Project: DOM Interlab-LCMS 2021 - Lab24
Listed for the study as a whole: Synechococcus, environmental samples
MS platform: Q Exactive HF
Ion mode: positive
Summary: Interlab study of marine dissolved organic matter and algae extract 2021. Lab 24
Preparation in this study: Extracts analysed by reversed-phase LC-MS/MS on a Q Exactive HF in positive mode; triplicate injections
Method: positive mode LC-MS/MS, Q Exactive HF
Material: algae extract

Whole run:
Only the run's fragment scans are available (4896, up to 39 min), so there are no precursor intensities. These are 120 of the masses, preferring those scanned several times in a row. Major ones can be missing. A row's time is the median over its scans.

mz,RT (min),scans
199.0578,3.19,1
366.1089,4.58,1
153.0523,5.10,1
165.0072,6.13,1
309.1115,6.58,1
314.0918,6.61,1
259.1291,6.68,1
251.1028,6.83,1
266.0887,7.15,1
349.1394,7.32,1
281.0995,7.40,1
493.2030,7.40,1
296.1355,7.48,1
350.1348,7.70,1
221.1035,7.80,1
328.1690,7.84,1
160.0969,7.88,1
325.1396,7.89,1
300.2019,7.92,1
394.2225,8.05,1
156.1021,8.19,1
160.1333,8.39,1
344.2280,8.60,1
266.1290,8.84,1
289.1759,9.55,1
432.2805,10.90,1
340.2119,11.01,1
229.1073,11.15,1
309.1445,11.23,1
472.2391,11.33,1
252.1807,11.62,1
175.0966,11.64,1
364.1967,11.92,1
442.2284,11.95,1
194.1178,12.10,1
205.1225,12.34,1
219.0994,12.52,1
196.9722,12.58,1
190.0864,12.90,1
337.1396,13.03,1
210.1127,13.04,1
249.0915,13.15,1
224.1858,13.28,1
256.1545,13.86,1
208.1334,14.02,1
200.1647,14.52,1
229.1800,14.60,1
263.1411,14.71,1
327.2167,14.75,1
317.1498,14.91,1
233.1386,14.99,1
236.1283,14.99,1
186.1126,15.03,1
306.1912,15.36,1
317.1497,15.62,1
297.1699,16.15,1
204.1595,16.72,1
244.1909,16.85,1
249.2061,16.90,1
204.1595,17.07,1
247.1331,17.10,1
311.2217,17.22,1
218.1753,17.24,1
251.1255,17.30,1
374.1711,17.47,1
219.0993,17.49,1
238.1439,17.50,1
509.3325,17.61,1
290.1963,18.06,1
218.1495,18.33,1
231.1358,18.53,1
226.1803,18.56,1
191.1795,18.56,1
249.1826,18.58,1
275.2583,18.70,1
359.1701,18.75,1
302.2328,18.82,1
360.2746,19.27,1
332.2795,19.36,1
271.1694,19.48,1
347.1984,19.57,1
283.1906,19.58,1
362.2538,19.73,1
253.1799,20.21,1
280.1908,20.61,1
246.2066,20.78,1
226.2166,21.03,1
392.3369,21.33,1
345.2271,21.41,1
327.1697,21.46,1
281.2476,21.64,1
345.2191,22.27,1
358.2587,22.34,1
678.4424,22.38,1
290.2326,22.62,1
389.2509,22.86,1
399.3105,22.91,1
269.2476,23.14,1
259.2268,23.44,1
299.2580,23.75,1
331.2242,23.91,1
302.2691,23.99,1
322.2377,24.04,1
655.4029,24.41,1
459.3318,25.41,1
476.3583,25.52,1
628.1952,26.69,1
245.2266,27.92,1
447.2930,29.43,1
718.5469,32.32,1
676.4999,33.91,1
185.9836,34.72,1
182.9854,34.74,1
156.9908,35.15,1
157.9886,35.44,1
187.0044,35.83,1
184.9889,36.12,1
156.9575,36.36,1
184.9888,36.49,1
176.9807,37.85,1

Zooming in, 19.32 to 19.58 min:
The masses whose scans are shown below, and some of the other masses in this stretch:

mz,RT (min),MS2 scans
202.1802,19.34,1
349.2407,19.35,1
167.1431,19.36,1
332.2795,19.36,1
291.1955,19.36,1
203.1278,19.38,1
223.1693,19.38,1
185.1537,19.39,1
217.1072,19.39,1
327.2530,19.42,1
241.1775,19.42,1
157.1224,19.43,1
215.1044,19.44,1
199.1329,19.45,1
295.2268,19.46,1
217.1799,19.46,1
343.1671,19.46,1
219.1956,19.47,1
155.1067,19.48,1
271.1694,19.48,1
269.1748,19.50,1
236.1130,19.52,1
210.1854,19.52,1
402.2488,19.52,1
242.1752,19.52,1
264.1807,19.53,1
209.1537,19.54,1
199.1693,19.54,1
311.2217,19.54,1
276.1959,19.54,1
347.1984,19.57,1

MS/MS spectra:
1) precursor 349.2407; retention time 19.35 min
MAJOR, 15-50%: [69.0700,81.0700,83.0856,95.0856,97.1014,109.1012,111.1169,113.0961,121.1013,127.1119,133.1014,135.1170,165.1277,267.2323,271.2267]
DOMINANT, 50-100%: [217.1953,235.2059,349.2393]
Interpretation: Ion C18H37O4S+; neutral C18H36O4S, RDBE 1; structure open.
Peaks: 69.0700 C5H9+; 81.0700 C6H9+; 83.0856 C6H11+; 95.0856 C7H11+; 97.1014 C7H13+; 109.1012 C8H13+; 111.1169 C8H15+; 113.0961 C7H13O+; 127.1119 C8H15O+; 133.1014 C10H13+; 135.1170 C10H15+; 165.1277 C11H17O+; 217.1953 C16H25+; 235.2059 C16H27O+; 267.2323 C17H31O2+; 271.2267 C16H31O3+ loss of C2H6OS; 349.2393 C18H37O4S+ precursor

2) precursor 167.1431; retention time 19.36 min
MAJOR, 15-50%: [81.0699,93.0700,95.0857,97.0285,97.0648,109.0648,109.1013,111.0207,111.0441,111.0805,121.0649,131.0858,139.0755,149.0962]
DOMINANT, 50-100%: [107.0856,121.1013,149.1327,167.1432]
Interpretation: Composition C11H19O+; not identified further. Estimated probability 1.00.
Peaks: 81.0699 C6H9+ loss of C5H10O; 93.0700 C7H9+ loss of C4H10O; 95.0857 C7H11+ loss of C4H8O; 97.0648 C6H9O+ loss of C5H10; 107.0856 C8H11+ loss of C3H8O; 109.0648 C7H9O+ loss of C4H10; 109.1013 C8H13+ loss of C3H6O; 111.0805 C7H11O+ loss of C4H8; 149.1327 C11H17+ loss of H2O; 167.1432 C11H19O+ precursor

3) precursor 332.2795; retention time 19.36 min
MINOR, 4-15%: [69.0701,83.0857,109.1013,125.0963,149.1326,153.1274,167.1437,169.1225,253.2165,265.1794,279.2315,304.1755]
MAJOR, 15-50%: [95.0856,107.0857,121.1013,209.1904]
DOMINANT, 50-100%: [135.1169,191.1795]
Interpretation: Likely formula C18H34O4 ([M+NH4]+, ion C18H38NO4+). Estimated probability 0.72.
Candidates for C18H34O4 [M+NH4]+, with the chance of each: CC(C)CC(C)(C#CC(C)(CC(C)C)OCCO)OCCO, p=49%; 2-(2-hydroxyethoxy)ethyl (Z)-tetradec-9-enoate, CCCCC=CCCCCCCCC(=O)OCCOCCO, p=4%; not listed, p=47%
Peaks: 69.0701 C5H9+; 83.0857 C6H11+; 95.0856 C7H11+; 107.0857 C8H11+; 109.1013 C8H13+; 125.0963 C8H13O+; 135.1169 C10H15+; 149.1326 C11H17+; 153.1274 C10H17O+; 167.1437 C11H19O+; 169.1225 C10H17O2+; 253.2165 C16H29O2+; 279.2315 C18H31O2+ loss of 2 H2O + NH3

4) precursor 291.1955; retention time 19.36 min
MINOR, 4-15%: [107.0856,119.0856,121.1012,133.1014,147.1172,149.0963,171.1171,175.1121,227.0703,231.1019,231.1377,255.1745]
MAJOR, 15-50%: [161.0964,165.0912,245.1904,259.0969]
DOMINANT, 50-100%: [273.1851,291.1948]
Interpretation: Composition C18H27O3+; not identified further. Estimated probability 1.00.
Peaks: 107.0856 C8H11+ loss of C10H16O3; 119.0856 C9H11+ loss of C9H16O3; 133.1014 C10H13+ loss of C8H14O3; 147.1172 C11H15+ loss of C7H12O3; 149.0963 C10H13O+ loss of C8H14O2; 161.0964 C11H13O+ loss of C7H14O2; 165.0912 C10H13O2+ loss of C8H14O; 171.1171 C13H15+ loss of C5H12O3; 175.1121 C12H15O+ loss of C6H12O2; 231.1377 C15H19O2+ loss of C3H8O; 245.1904 C17H25O+ loss of CH2O2; 255.1745 C18H23O+ loss of 2 H2O; 273.1851 C18H25O2+ loss of H2O; 291.1948 C18H27O3+ precursor

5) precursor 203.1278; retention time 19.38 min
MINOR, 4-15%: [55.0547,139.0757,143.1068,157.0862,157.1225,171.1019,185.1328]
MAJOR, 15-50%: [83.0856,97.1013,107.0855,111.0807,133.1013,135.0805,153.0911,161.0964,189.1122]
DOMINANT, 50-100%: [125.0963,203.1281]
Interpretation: Composition C10H19O4+; not identified further. Estimated probability 1.00.
Peaks: 55.0547 C4H7+ loss of C6H12O4; 83.0856 C6H11+ loss of C4H8O4; 97.1013 C7H13+ loss of C3H6O4; 107.0855 C8H11+; 111.0807 C7H11O+ loss of C3H8O3; 125.0963 C8H13O+ loss of C2H6O3; 135.0805 C9H11O+; 139.0757 C8H11O2+; 143.1068 C8H15O2+ loss of C2H4O2; 153.0911 C9H13O2+; 157.0862 C8H13O3+ loss of C2H6O; 157.1225 C9H17O2+ loss of CH2O2; 171.1019 C9H15O3+ loss of CH4O; 189.1122 C9H17O4+ loss of CH2; 203.1281 C10H19O4+ precursor

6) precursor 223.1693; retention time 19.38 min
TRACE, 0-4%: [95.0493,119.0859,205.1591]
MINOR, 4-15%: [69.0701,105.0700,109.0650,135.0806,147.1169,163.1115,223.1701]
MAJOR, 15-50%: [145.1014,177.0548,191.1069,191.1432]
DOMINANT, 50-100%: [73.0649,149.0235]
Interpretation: Likely formula C14H22O2 ([M+H]+, ion C14H23O2+). Some main peaks are unassigned, so the spectrum may be mixed.

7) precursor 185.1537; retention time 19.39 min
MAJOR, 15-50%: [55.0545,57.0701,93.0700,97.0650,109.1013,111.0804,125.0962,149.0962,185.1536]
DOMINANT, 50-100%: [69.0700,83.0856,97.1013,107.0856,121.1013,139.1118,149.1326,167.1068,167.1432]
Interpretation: Composition C11H21O2+; not identified further. Estimated probability 1.00.
Peaks: 55.0545 C4H7+ loss of C7H14O2; 57.0701 C4H9+ loss of C7H12O2; 69.0700 C5H9+ loss of C6H12O2; 83.0856 C6H11+ loss of C5H10O2; 93.0700 C7H9+; 97.0650 C6H9O+ loss of C5H12O; 97.1013 C7H13+ loss of C4H8O2; 107.0856 C8H11+; 109.1013 C8H13+ loss of C3H8O2; 111.0804 C7H11O+ loss of C4H10O; 125.0962 C8H13O+ loss of C3H8O; 139.1118 C9H15O+ loss of C2H6O; 149.1326 C11H17+ loss of 2 H2O; 167.1432 C11H19O+ loss of H2O; 185.1536 C11H21O2+ precursor

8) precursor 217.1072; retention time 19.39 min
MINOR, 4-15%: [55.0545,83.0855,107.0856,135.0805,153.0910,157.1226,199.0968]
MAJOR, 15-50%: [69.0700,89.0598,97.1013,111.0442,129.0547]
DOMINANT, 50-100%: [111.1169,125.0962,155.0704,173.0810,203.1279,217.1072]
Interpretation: Likely formula C10H16O5 ([M+H]+, ion C10H17O5+). Estimated probability 0.80.
Candidates, with the chance of each: Lactone G (AA-DEG), O=C1CCCCC(=O)OCCOCCO1 as [M+H]+, p=12%; bis(2-hydroxyethyl) hexanedioate, O=C(CCCCC(=O)OCCO)OCCO as [M+H-H2O]+, p=5%; 6-[2-(2-hydroxyethoxy)ethoxy]-6-oxohexanoic acid, O=C(O)CCCCC(=O)OCCOCCO as [M+H-H2O]+, p=4%; not listed, p=79%
Peaks: 55.0545 C4H7+ loss of C6H10O5; 69.0700 C5H9+ loss of C5H8O5; 83.0855 C6H11+ loss of C4H6O5; 89.0598 C4H9O2+ loss of C6H8O3; 97.1013 C7H13+ loss of C3H4O5; 107.0856 C8H11+ loss of C2H6O5; 111.0442 C6H7O2+ loss of C4H10O3; 111.1169 C8H15+ loss of C2H2O5; 125.0962 C8H13O+ loss of C2H4O4; 129.0547 C6H9O3+ loss of C4H8O2; 135.0805 C9H11O+; 153.0910 C9H13O2+ loss of CH2O2 + H2O; 155.0704 C8H11O3+ loss of C2H6O2; 173.0810 C8H13O4+ loss of C2H4O; 199.0968 C10H15O4+ loss of H2O; 217.1072 C10H17O5+ precursor

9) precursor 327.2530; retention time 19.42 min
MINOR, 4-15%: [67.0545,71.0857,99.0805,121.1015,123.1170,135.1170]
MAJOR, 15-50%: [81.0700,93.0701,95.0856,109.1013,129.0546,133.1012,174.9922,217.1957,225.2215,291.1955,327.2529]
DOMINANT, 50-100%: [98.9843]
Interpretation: Likely formula C19H34O4 ([M+H]+, ion C19H35O4+). Estimated probability 0.77.
Peaks: 67.0545 C5H7+; 71.0857 C5H11+; 81.0700 C6H9+; 93.0701 C7H9+; 95.0856 C7H11+; 99.0805 C6H11O+; 109.1013 C8H13+; 123.1170 C9H15+; 129.0546 C6H9O3+ loss of C13H26O; 133.1012 C10H13+; 135.1170 C10H15+ loss of C9H20O4; 217.1957 C16H25+; 225.2215 C15H29O+ loss of C4H6O3; 327.2529 C19H35O4+ precursor

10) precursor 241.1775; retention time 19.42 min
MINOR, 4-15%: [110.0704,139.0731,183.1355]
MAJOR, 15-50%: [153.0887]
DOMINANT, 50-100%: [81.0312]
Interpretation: Likely formula C12H26O3 ([M+Na]+, ion C12H26NaO3+). This ion alone may not settle the call. Estimated probability 0.88.
Peaks: 81.0312 C3H6NaO+ loss of C9H20O2; 139.0731 C6H12NaO2+ loss of C6H14O; 153.0887 C7H14NaO2+ loss of C5H12O; 183.1355 C9H20NaO2+ loss of C3H6O

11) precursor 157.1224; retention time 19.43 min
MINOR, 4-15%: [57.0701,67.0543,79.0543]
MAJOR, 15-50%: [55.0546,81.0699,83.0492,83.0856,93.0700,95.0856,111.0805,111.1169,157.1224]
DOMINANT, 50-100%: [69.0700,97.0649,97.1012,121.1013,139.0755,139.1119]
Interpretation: Likely formula C9H16O2 ([M+H]+, ion C9H17O2+). Estimated probability 0.94. Likely class: Lactones.
Candidates for C9H16O2 [M+H]+, with the chance of each: Hept-trans-2-en-1-yl acetate, CCCCC=CCOC(C)=O, p=3%; hex-2-en-1-yl propanoate, CCCC=CCOC(=O)CC, p=3%; Delta-nonalactone, CCCCC1CCCC(=O)O1, p=3%; Allyl hexanoate, C=CCOC(=O)CCCCC, p=3%; not listed, p=88%
Peaks: 55.0546 C4H7+ loss of C5H10O2; 57.0701 C4H9+ loss of C5H8O2; 67.0543 C5H7+ loss of C4H10O2; 69.0700 C5H9+ loss of C4H8O2; 79.0543 C6H7+; 81.0699 C6H9+ loss of C3H8O2; 83.0492 C5H7O+ loss of C4H10O; 83.0856 C6H11+ loss of C3H6O2; 93.0700 C7H9+; 95.0856 C7H11+ loss of C2H6O2; 97.0649 C6H9O+ loss of C3H8O; 97.1012 C7H13+ loss of C2H4O2; 111.0805 C7H11O+ loss of C2H6O; 111.1169 C8H15+ loss of CH2O2; 139.1119 C9H15O+ loss of H2O; 157.1224 C9H17O2+ precursor

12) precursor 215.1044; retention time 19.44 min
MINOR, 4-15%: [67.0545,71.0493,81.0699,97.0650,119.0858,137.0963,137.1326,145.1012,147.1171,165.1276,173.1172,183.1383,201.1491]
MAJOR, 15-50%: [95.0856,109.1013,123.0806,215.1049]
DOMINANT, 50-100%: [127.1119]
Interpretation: Fragments with one fitting formula: 147.1171 C11H15+, 145.1012 C11H13+, 137.0963 C9H13O+, 127.1119 C8H15O+, 123.0806 C8H11O+, 119.0858 C9H11+, 109.1013 C8H13+, 97.0650 C6H9O+, 95.0856 C7H11+, 81.0699 C6H9+, 71.0493 C4H7O+. No formula scored well. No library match.

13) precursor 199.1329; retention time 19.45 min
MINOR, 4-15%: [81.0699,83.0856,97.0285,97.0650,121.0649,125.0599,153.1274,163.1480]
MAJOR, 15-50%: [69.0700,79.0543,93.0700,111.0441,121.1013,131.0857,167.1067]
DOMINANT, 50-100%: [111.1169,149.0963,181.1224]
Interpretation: Composition C11H19O3+; not identified further. Estimated probability 1.00.
Peaks: 69.0700 C5H9+ loss of C6H10O3; 79.0543 C6H7+ loss of C5H12O3; 81.0699 C6H9+ loss of C5H10O3; 83.0856 C6H11+ loss of C5H8O3; 93.0700 C7H9+ loss of C4H10O3; 97.0285 C5H5O2+ loss of C6H14O; 97.0650 C6H9O+ loss of C5H10O2; 111.0441 C6H7O2+ loss of C5H12O; 111.1169 C8H15+ loss of C3H4O3; 121.0649 C8H9O+; 125.0599 C7H9O2+ loss of C4H10O; 131.0857 C10H11+; 149.0963 C10H13O+; 153.1274 C10H17O+ loss of CH2O2; 167.1067 C10H15O2+ loss of CH4O; 181.1224 C11H17O2+ loss of H2O

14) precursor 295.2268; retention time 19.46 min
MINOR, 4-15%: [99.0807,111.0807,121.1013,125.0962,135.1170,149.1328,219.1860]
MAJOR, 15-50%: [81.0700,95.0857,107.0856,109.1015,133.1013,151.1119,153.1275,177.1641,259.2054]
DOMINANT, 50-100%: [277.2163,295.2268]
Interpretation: Composition C18H31O3+; not identified further. Estimated probability 1.00.
Peaks: 81.0700 C6H9+; 95.0857 C7H11+; 99.0807 C6H11O+ loss of C12H20O2; 107.0856 C8H11+ loss of C10H20O3; 109.1015 C8H13+ loss of C10H18O3; 111.0807 C7H11O+ loss of C11H20O2; 125.0962 C8H13O+ loss of C10H18O2; 133.1013 C10H13+ loss of C8H18O3; 135.1170 C10H15+ loss of C8H16O3; 149.1328 C11H17+ loss of C7H14O3; 151.1119 C10H15O+ loss of C8H16O2; 153.1275 C10H17O+ loss of C8H14O2; 177.1641 C13H21+ loss of C5H10O3; 259.2054 C18H27O+ loss of 2 H2O; 277.2163 C18H29O2+ loss of H2O; 295.2268 C18H31O3+ precursor

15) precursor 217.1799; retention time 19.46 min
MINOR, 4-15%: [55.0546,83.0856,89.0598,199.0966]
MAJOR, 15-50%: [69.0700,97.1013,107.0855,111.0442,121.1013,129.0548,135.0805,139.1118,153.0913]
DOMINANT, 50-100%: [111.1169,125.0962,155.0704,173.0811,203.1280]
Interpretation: Likely formula C12H24O3 ([M+H]+, ion C12H25O3+).

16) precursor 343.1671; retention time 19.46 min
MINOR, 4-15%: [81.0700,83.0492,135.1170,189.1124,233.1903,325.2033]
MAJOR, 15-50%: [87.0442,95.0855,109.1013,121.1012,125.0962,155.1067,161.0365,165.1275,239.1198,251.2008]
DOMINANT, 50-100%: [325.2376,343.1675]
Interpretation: Fragments with one fitting formula: 165.1275 C11H17O+, 155.1067 C9H15O2+, 135.1170 C10H15+, 125.0962 C8H13O+, 109.1013 C8H13+, 95.0855 C7H11+, 87.0442 C4H7O2+, 83.0492 C5H7O+, 81.0700 C6H9+. No formula scored well. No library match.

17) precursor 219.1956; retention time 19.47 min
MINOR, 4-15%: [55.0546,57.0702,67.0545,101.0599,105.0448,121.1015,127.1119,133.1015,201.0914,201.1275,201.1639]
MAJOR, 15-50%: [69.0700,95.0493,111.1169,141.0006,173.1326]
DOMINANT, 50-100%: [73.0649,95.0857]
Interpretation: Appears at about the same time as scan 10, and the two masses fit one molecule, C12H26O3, as [M+Na]+ there and [M+H]+ here. The ion is then C12H27O3+.
Candidates for C12H26O3 [M+H]+, with the chance of each: 8,8-Dimethoxy-2,6-dimethyl-2-octanol, COC(CC(C)CCCC(C)(C)O)OC, p=15%; not listed, p=85%
Peaks: 55.0546 C4H7+; 57.0702 C4H9+ loss of C8H18O3; 67.0545 C5H7+; 69.0700 C5H9+; 73.0649 C4H9O+ loss of C8H18O2; 95.0857 C7H11+; 101.0599 C5H9O2+; 111.1169 C8H15+

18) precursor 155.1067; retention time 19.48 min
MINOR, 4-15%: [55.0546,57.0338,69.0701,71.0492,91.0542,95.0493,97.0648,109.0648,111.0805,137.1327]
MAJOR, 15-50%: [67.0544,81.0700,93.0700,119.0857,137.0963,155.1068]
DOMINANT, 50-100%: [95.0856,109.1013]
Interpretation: Composition C9H15O2+; not identified further. Estimated probability 1.00.
Peaks: 55.0546 C4H7+ loss of C5H8O2; 57.0338 C3H5O+ loss of C6H10O; 67.0544 C5H7+ loss of C4H8O2; 69.0701 C5H9+ loss of C4H6O2; 71.0492 C4H7O+ loss of C5H8O; 81.0700 C6H9+ loss of C3H6O2; 91.0542 C7H7+; 93.0700 C7H9+ loss of C2H6O2; 95.0493 C6H7O+ loss of C3H8O; 95.0856 C7H11+ loss of C2H4O2; 97.0648 C6H9O+ loss of C3H6O; 109.0648 C7H9O+ loss of C2H6O; 109.1013 C8H13+ loss of CH2O2; 111.0805 C7H11O+ loss of C2H4O; 119.0857 C9H11+ loss of 2 H2O; 137.0963 C9H13O+ loss of H2O; 155.1068 C9H15O2+ precursor

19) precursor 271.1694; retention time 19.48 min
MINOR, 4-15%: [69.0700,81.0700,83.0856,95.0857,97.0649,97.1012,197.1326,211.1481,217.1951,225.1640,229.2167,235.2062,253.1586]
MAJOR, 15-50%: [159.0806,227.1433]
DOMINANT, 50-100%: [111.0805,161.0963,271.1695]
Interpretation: Composition C18H23O2+; not identified further. Estimated probability 1.00.
Peaks: 69.0700 C5H9+; 81.0700 C6H9+ loss of C12H14O2; 83.0856 C6H11+ loss of C12H12O2; 95.0857 C7H11+ loss of C11H12O2; 97.0649 C6H9O+ loss of C12H14O; 97.1012 C7H13+ loss of C11H10O2; 111.0805 C7H11O+ loss of C11H12O; 159.0806 C11H11O+ loss of C7H12O; 161.0963 C11H13O+ loss of C7H10O; 197.1326 C15H17+ loss of C3H6O2; 211.1481 C16H19+ loss of C2H4O2; 225.1640 C17H21+ loss of CH2O2; 227.1433 C16H19O+ loss of C2H4O; 253.1586 C18H21O+ loss of H2O; 271.1695 C18H23O2+ precursor

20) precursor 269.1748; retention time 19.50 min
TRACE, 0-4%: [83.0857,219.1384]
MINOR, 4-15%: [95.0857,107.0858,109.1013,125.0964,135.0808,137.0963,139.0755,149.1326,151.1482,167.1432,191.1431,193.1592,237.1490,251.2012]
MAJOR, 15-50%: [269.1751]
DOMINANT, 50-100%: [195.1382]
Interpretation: Likely formula C15H24O4 ([M+H]+, ion C15H25O4+). Estimated probability 0.90.
Peaks: 95.0857 C7H11+ loss of C8H14O4; 107.0858 C8H11+ loss of C7H14O4; 109.1013 C8H13+ loss of C7H12O4; 125.0964 C8H13O+ loss of C7H12O3; 135.0808 C9H11O+ loss of C6H14O3; 137.0963 C9H13O+ loss of C6H12O3; 139.0755 C8H11O2+ loss of C7H14O2; 149.1326 C11H17+ loss of C4H8O4; 151.1482 C11H19+ loss of C4H6O4; 167.1432 C11H19O+ loss of C4H6O3; 191.1431 C13H19O+ loss of C2H6O3; 193.1592 C13H21O+ loss of C2H4O3; 195.1382 C12H19O2+ loss of C3H6O2; 237.1490 C14H21O3+ loss of CH4O; 269.1751 C15H25O4+ precursor

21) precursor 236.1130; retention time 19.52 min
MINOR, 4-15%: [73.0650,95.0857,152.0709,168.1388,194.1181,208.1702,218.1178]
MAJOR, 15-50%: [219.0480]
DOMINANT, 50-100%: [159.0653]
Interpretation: [M+NH4]+ of C9H14O6; best candidate, uncertain: triacetin, CC(=O)OCC(COC(C)=O)OC(C)=O. Estimated probability 0.52.
Candidates for C9H14O6 [M+NH4]+, with the chance of each: triacetin, CC(=O)OCC(COC(C)=O)OC(C)=O, p=52%; not listed, p=48%
Peaks: 73.0650 C4H9O+ loss of C5H9NO5; 95.0857 C7H11+ loss of C2H7NO6; 152.0709 C8H10NO2+; 159.0653 C7H11O4+ loss of C2H7NO2

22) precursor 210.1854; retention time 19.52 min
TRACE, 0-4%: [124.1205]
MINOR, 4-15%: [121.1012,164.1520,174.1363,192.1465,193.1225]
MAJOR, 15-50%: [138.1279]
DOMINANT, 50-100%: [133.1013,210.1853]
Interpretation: Composition C13H24NO+; not identified further. Estimated probability 0.94.
Peaks: 133.1013 C10H13+; 138.1279 C9H16N+ loss of C4H8O; 210.1853 C13H24NO+ precursor

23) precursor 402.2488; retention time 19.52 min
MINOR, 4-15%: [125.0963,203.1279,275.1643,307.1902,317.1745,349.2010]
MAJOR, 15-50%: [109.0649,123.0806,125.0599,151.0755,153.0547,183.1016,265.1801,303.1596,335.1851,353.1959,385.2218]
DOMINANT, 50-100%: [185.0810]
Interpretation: Likely formula C20H32O7 ([M+NH4]+, ion C20H36NO7+). Estimated probability 0.98.
Peaks: 109.0649 C7H9O+; 123.0806 C8H11O+; 125.0599 C7H9O2+; 125.0963 C8H13O+; 151.0755 C9H11O2+; 153.0547 C8H9O3+; 183.1016 C10H15O3+; 185.0810 C9H13O4+; 203.1279 C10H19O4+ loss of C10H17NO3; 265.1801 C16H25O3+ loss of C4H11NO4; 275.1643 C17H23O3+; 303.1596 C18H23O4+; 307.1902 C18H27O4+; 317.1745 C19H25O4+; 335.1851 C19H27O5+; 349.2010 C20H29O5+ loss of 2 H2O + NH3; 353.1959 C19H29O6+; 385.2218 C20H33O7+ loss of NH3

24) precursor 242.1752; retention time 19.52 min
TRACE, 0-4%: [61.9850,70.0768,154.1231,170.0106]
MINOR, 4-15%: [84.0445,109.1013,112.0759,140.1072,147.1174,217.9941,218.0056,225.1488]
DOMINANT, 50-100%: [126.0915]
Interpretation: Composition C13H24NO3+; not identified further. Estimated probability 0.99.
Peaks: 84.0445 C4H6NO+ loss of C9H18O2; 109.1013 C8H13+ loss of C5H11NO3; 112.0759 C6H10NO+ loss of C7H14O2; 126.0915 C7H12NO+ loss of C6H12O2; 140.1072 C8H14NO+ loss of C5H10O2; 147.1174 C11H15+; 225.1488 C13H21O3+ loss of NH3

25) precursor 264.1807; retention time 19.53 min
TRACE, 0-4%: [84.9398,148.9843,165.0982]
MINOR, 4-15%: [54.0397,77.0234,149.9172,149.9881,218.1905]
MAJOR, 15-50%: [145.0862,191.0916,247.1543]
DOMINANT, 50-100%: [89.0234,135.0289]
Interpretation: Tentative composition C12H26NO5+. Estimated probability 0.86.
Peaks: 77.0234 C2H5O3+ loss of C10H21NO2; 89.0234 C3H5O3+ loss of C9H21NO2; 135.0289 C4H7O5+ loss of C8H19N; 145.0862 C7H13O3+ loss of C5H13NO2; 191.0916 C8H15O5+ loss of C4H11N; 247.1543 C12H23O5+ loss of NH3

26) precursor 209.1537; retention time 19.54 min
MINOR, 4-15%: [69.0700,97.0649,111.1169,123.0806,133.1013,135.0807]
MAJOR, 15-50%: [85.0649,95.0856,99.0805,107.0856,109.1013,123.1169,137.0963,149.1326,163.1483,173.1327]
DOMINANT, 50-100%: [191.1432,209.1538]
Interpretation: Composition C13H21O2+; not identified further. Estimated probability 1.00.
Peaks: 69.0700 C5H9+ loss of C8H12O2; 85.0649 C5H9O+ loss of C8H12O; 95.0856 C7H11+ loss of C6H10O2; 97.0649 C6H9O+ loss of C7H12O; 99.0805 C6H11O+ loss of C7H10O; 107.0856 C8H11+ loss of C5H10O2; 109.1013 C8H13+ loss of C5H8O2; 111.1169 C8H15+ loss of C5H6O2; 123.0806 C8H11O+ loss of C5H10O; 123.1169 C9H15+ loss of C4H6O2; 133.1013 C10H13+ loss of C3H8O2; 135.0807 C9H11O+ loss of C4H10O; 137.0963 C9H13O+ loss of C4H8O; 149.1326 C11H17+ loss of C2H4O2; 163.1483 C12H19+ loss of CH2O2; 173.1327 C13H17+ loss of 2 H2O; 191.1432 C13H19O+ loss of H2O; 209.1538 C13H21O2+ precursor

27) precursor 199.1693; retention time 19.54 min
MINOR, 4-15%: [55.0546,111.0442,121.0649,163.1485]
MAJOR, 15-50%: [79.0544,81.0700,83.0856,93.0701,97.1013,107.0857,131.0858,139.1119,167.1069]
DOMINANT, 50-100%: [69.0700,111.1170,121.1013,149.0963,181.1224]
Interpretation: Likely formula C12H22O2 ([M+H]+, ion C12H23O2+). Estimated probability 0.95.
Peaks: 55.0546 C4H7+ loss of C8H16O2; 69.0700 C5H9+ loss of C7H14O2; 79.0544 C6H7+; 81.0700 C6H9+ loss of C6H14O2; 83.0856 C6H11+ loss of C6H12O2; 93.0701 C7H9+; 97.1013 C7H13+ loss of C5H10O2; 107.0857 C8H11+; 111.1170 C8H15+ loss of C4H8O2; 139.1119 C9H15O+ loss of C3H8O; 163.1485 C12H19+ loss of 2 H2O

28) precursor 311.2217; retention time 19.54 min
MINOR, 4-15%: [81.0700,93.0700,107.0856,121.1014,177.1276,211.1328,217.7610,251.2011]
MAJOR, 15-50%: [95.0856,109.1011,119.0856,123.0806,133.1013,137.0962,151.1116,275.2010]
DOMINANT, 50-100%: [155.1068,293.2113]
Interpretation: Composition C18H31O4+; not identified further. Estimated probability 1.00.
Peaks: 81.0700 C6H9+; 93.0700 C7H9+; 95.0856 C7H11+; 107.0856 C8H11+; 109.1011 C8H13+; 119.0856 C9H11+ loss of C9H20O4; 123.0806 C8H11O+ loss of C10H20O3; 133.1013 C10H13+ loss of C8H18O4; 137.0962 C9H13O+ loss of C9H18O3; 151.1116 C10H15O+ loss of C8H16O3; 155.1068 C9H15O2+ loss of C9H16O2; 177.1276 C12H17O+ loss of C6H14O3; 211.1328 C12H19O3+ loss of C6H12O; 251.2011 C16H27O2+ loss of C2H4O2; 275.2010 C18H27O2+ loss of 2 H2O; 293.2113 C18H29O3+ loss of H2O

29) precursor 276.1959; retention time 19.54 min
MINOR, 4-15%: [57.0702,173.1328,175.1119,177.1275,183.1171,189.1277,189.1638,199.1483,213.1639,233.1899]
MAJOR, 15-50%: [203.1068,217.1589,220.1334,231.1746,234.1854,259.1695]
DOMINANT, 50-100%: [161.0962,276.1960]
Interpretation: Composition C17H26NO2+; not identified further. Estimated probability 0.98.
Peaks: 57.0702 C4H9+; 161.0962 C11H13O+ loss of C6H13NO; 173.1328 C13H17+ loss of C4H9NO2; 175.1119 C12H15O+ loss of C5H11NO; 177.1275 C12H17O+ loss of C5H9NO; 183.1171 C14H15+; 189.1277 C13H17O+ loss of C4H9NO; 189.1638 C14H21+ loss of C3H5NO2; 199.1483 C15H19+ loss of C2H7NO2; 203.1068 C13H15O2+ loss of C4H11N; 213.1639 C16H21+ loss of CH5NO2; 217.1589 C15H21O+ loss of C2H5NO; 220.1334 C13H18NO2+ loss of C4H8; 231.1746 C16H23O+ loss of CH3NO; 233.1899 C16H25O+ loss of HNCO; 234.1854 C15H24NO+ loss of C2H2O; 259.1695 C17H23O2+ loss of NH3; 276.1960 C17H26NO2+ precursor

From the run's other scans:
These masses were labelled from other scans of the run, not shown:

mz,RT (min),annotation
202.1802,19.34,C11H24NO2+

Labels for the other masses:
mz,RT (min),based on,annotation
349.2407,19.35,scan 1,C18H37O4S+
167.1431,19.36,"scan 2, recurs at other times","C11H19O+ (perhaps background, or a peak's tail)"
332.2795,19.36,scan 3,probably C18H34O4 [M+NH4]+
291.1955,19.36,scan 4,C18H27O3+
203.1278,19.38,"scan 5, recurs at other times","C10H19O4+ (perhaps background, or a peak's tail)"
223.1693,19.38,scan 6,probably C14H22O2 [M+H]+ (the spectrum may be mixed)
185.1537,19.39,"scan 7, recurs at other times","C11H21O2+ (perhaps background, or a peak's tail)"
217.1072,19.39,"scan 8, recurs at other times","probably C10H16O5 [M+H]+ (perhaps background, or a peak's tail)"
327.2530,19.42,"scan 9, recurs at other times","probably C19H34O4 [M+H]+ (perhaps background, or a peak's tail)"
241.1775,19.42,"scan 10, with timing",probably [M+Na]+ of the molecule that gives 219.1956 (C12H26O3)
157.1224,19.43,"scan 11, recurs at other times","probably C9H16O2 [M+H]+ (perhaps background, or a peak's tail)"
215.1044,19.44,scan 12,unlabelled
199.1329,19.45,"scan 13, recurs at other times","C11H19O3+ (perhaps background, or a peak's tail)"
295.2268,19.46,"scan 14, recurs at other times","C18H31O3+ (perhaps background, or a peak's tail)"
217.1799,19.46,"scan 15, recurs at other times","probably C12H24O3 [M+H]+ (perhaps background, or a peak's tail)"
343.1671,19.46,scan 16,unlabelled
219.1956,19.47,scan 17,probably C12H26O3 [M+H]+
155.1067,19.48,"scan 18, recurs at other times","C9H15O2+ (perhaps background, or a peak's tail)"
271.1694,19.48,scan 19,C18H23O2+
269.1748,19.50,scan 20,probably C15H24O4 [M+H]+
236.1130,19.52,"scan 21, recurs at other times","tentatively triacetin, C9H14O6 [M+NH4]+ (perhaps background, or a peak's tail)"
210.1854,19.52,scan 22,C13H24NO+
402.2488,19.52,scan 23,probably C20H32O7 [M+NH4]+
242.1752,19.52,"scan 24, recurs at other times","C13H24NO3+ (perhaps background, or a peak's tail)"
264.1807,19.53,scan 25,tentatively C12H26NO5+
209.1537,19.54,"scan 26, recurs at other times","C13H21O2+ (perhaps background, or a peak's tail)"
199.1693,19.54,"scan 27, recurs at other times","probably C12H22O2 [M+H]+ (perhaps background, or a peak's tail)"
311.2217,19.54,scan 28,C18H31O4+
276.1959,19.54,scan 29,C17H26NO2+
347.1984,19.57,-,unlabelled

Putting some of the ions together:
- At 19.47 min, 2 masses probably come from one molecule, C12H26O3: 219.1956 [M+H]+ and 241.1775 [M+Na]+.